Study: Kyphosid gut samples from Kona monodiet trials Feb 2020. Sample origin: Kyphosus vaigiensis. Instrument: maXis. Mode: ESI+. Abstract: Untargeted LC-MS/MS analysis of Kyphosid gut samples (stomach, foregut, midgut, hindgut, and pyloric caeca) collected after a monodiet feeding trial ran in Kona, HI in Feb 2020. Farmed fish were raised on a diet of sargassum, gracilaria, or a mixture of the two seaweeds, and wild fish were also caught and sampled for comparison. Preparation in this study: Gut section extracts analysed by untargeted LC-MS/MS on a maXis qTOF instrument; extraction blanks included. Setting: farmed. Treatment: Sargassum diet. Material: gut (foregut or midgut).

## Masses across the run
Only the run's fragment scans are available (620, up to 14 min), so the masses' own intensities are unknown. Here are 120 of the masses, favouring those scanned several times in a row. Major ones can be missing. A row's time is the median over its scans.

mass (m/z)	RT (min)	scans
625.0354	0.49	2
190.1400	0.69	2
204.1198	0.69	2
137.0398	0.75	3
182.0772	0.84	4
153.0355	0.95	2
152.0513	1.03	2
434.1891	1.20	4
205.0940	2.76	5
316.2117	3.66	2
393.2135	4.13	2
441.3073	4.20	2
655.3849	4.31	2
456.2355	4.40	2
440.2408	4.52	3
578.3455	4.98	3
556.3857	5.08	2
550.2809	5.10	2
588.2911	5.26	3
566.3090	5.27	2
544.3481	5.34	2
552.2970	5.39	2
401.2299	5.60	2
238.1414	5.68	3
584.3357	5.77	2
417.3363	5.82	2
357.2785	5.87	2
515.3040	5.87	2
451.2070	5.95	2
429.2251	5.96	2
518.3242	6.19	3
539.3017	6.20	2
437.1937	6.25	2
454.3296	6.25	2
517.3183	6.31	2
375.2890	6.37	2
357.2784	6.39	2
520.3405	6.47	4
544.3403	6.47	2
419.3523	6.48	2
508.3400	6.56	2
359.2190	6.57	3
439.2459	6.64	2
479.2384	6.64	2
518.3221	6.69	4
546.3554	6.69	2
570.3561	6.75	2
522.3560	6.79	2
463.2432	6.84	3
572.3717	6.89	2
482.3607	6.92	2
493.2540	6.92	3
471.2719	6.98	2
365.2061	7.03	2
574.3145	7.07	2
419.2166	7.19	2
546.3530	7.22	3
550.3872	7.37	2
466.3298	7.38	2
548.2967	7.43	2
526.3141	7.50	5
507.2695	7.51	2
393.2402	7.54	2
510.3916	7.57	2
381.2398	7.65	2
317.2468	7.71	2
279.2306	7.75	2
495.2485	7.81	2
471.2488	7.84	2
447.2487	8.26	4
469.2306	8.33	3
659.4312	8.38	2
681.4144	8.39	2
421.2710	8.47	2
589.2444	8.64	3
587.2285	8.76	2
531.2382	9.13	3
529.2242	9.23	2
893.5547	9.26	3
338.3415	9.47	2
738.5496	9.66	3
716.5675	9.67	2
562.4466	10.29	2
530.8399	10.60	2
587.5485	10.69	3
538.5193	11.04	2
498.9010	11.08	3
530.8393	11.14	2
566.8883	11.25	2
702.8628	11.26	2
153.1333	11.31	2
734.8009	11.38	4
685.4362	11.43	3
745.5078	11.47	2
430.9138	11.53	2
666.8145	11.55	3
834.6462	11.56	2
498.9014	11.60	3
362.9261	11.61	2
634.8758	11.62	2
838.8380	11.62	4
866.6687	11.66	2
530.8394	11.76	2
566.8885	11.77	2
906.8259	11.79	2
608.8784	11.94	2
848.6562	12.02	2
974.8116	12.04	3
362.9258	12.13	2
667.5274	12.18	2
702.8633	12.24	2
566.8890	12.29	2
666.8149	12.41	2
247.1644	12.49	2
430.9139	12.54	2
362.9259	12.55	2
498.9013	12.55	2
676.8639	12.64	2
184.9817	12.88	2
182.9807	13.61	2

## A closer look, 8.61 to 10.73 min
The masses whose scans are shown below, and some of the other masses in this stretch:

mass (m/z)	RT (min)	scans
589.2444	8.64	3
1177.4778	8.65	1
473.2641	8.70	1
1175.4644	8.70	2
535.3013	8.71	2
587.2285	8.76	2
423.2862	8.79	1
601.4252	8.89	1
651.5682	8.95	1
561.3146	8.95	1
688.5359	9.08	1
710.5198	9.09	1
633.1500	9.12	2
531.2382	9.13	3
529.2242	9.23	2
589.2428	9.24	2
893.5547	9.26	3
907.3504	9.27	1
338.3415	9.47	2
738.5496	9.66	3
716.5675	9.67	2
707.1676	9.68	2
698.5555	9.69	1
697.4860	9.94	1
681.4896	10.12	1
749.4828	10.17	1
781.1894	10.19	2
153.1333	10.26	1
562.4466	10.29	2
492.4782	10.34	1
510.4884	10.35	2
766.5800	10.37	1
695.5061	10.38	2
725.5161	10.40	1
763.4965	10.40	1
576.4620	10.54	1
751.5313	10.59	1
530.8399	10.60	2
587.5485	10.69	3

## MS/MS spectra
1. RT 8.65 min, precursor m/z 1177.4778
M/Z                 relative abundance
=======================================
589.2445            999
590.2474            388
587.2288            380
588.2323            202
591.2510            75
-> Ion formula probably C70H65N8O10+. This ion alone may not settle the call. Much of the strong signal is not assigned to this ion.

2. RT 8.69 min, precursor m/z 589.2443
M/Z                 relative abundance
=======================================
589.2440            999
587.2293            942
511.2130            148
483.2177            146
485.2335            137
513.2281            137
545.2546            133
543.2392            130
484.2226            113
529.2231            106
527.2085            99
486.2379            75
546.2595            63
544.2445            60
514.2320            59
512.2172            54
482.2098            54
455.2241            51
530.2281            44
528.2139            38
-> Ion formula probably C35H33N4O5+.
Chance of each structure for C35H32N4O5 [M+H]+: 47% C=Cc1c(C)c2cc3nc(c4c5[nH]c(cc6nc(cc1[nH]2)C(C)=C6CC)c(C)c5C(=O)C4C(=O)OC)C(C=CC(=O)O)=C3C | 53% other
Assigned peaks: 589.2440 C35H33N4O5+ (precursor) | 545.2546 C34H33N4O3+ | 543.2392 C34H31N4O3+ | 529.2231 C33H29N4O3+ | 527.2085 C33H27N4O3+ | 513.2281 C33H29N4O2+ | 511.2130 C33H27N4O2+ | 484.2226 C29H30N3O4+

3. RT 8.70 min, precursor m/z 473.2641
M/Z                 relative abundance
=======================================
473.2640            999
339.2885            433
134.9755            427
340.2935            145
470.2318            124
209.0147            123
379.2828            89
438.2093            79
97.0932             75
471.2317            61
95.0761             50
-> Ion formula probably C22H43NaO7P+.

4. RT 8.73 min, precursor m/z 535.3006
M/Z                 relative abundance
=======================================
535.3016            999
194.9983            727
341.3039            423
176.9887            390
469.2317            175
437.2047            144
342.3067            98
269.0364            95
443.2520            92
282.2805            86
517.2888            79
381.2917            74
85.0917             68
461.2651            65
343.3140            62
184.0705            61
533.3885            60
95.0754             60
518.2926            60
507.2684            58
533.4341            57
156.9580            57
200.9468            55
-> Composition C24H49NaO9P+; not identified further.

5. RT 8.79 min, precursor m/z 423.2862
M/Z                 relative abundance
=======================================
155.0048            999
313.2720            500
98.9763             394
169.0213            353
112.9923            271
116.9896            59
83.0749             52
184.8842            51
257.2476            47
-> Ion formula probably C21H44O6P+. A better scan would help confirm this.

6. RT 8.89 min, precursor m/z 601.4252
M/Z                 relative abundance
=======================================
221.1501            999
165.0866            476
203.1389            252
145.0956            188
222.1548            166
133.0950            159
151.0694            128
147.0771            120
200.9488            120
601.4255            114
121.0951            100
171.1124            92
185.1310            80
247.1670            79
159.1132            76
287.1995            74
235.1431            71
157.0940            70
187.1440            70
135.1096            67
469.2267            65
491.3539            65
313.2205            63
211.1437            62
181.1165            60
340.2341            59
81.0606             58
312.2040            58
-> Ion formula probably C40H57O4+. A better scan would help confirm this. Much of the strong signal is not assigned to this ion.

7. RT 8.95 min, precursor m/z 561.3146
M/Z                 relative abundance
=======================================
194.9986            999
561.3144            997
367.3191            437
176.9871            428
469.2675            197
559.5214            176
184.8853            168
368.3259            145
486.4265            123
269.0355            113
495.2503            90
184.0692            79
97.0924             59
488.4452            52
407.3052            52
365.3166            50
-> Composition C26H51NaO9P+; not identified further.

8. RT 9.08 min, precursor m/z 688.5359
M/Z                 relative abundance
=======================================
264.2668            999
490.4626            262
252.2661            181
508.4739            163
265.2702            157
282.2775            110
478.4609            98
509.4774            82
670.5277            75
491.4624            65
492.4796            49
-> Composition C38H74NO9+; not identified further. A better scan would help confirm this.

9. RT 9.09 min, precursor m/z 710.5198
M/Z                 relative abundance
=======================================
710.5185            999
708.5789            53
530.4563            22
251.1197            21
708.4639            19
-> Ion formula probably C40H72NO9+.

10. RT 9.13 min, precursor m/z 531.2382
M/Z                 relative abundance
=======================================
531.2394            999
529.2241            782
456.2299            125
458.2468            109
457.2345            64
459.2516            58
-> Ranked ion formulas (unconfirmed): C33H31N4O3+ 0.09.

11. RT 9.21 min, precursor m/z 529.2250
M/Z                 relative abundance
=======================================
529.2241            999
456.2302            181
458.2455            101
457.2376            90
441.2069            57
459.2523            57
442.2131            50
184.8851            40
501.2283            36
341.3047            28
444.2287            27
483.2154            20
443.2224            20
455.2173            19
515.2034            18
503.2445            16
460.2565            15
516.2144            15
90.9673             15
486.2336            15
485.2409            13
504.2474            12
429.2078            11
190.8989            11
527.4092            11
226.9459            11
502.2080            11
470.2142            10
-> Neutral losses: CO to 501.2283, C3H2O3 to 443.2224.

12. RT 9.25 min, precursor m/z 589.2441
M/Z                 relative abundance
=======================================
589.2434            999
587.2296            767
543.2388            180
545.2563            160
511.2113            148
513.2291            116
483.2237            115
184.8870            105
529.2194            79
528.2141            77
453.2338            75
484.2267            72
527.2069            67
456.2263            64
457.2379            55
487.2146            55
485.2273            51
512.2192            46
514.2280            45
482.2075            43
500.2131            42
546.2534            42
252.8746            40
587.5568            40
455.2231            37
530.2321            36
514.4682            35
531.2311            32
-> Ion formula probably C35H33N4O5+.

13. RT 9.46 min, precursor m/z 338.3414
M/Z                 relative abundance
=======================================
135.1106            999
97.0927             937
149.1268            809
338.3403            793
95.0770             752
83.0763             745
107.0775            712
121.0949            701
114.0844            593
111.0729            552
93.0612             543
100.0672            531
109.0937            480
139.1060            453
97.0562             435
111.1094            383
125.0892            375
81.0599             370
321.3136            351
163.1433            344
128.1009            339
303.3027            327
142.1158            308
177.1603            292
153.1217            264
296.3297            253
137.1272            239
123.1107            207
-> Composition C22H44NO+; not identified further. A better scan would help confirm this. Much of the strong signal is not assigned to this ion.

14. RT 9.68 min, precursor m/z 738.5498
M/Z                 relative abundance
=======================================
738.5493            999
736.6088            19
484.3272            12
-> Ion formula probably C40H77NNaO9+. A better scan would help confirm this.

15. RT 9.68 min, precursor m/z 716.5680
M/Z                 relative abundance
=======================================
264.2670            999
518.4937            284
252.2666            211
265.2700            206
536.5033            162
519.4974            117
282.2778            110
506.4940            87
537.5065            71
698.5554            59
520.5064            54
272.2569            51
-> Composition C40H78NO9+; not identified further. A better scan would help confirm this.

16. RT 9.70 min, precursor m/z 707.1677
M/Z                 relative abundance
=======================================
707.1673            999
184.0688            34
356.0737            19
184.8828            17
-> Ion formula probably C29H37BrN10NaOS2+.

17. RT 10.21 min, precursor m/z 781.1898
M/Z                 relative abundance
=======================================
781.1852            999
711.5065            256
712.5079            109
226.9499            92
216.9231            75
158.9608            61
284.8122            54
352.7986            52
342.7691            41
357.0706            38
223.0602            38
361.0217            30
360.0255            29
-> Likely siloxane background ion. A better scan would help confirm this.

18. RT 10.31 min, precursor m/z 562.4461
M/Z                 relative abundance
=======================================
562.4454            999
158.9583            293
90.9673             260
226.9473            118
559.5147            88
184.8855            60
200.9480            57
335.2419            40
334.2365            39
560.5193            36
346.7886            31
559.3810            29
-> Ion formula probably C32H61NNaO5+. A better scan would help confirm this.

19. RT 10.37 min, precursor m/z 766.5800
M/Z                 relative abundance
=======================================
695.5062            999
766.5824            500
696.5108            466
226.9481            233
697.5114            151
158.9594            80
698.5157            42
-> Tentatively the lipid HexCer 36:1;O3 (C42H81NO9, [M+Na]+). This ion alone may not settle the call.
Assigned peaks: 766.5824 C42H81NNaO9+ (precursor) | 695.5062 C38H72NaO9+

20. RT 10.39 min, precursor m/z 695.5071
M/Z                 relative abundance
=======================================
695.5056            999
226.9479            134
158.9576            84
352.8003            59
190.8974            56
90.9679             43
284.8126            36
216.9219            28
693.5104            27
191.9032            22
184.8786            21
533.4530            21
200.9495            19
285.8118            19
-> Likely inorganic or metal-containing ion.

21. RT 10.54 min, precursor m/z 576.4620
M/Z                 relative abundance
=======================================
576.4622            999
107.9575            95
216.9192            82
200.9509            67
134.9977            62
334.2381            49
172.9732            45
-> Composition C33H63NNaO5+; not identified further. A better scan would help confirm this.

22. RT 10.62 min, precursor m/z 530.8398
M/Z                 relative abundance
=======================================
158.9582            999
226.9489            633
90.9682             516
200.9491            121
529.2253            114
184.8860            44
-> Likely inorganic or metal-containing ion.

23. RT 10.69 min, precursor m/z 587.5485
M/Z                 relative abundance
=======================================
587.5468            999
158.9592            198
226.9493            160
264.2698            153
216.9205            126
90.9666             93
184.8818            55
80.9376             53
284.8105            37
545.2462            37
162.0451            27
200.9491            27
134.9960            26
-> Likely inorganic or metal-containing ion.

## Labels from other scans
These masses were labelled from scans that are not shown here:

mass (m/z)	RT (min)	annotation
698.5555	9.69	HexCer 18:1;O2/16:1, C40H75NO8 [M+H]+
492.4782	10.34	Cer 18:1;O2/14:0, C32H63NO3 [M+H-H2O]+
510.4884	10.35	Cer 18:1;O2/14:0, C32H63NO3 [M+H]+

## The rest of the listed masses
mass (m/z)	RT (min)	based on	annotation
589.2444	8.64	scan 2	tentatively C35H33N4O5+
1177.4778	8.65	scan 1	tentatively C70H65N8O10+ (the spectrum may be mixed)
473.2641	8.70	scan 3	tentatively C22H43NaO7P+
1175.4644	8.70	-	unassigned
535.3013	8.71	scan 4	probably C24H49NaO9P+
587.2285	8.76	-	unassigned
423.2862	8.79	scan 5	tentatively C21H44O6P+
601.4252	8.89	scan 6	tentatively C40H57O4+ (the spectrum may be mixed)
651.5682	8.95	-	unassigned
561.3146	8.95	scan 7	probably C26H51NaO9P+
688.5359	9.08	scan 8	probably C38H74NO9+
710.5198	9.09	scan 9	tentatively C40H72NO9+
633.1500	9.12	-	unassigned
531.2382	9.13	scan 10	unassigned
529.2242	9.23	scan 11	unassigned
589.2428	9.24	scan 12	tentatively C35H33N4O5+
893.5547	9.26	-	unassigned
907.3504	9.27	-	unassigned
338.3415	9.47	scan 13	probably C22H44NO+ (the spectrum may be mixed)
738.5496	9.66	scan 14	tentatively C40H77NNaO9+
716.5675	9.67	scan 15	probably C40H78NO9+
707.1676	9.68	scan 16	tentatively C29H37BrN10NaOS2+
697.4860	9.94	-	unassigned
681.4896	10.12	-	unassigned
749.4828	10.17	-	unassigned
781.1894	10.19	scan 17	probably a siloxane background ion
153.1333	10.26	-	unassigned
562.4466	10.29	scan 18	tentatively C32H61NNaO5+
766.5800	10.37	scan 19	tentatively HexCer 36:1;O3, C42H81NO9 [M+Na]+
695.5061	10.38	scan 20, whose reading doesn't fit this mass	unassigned
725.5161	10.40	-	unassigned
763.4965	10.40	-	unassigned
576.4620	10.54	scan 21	probably C33H63NNaO5+
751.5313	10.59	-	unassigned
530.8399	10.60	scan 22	probably an inorganic or metal-containing ion
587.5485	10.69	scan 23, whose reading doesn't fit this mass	unassigned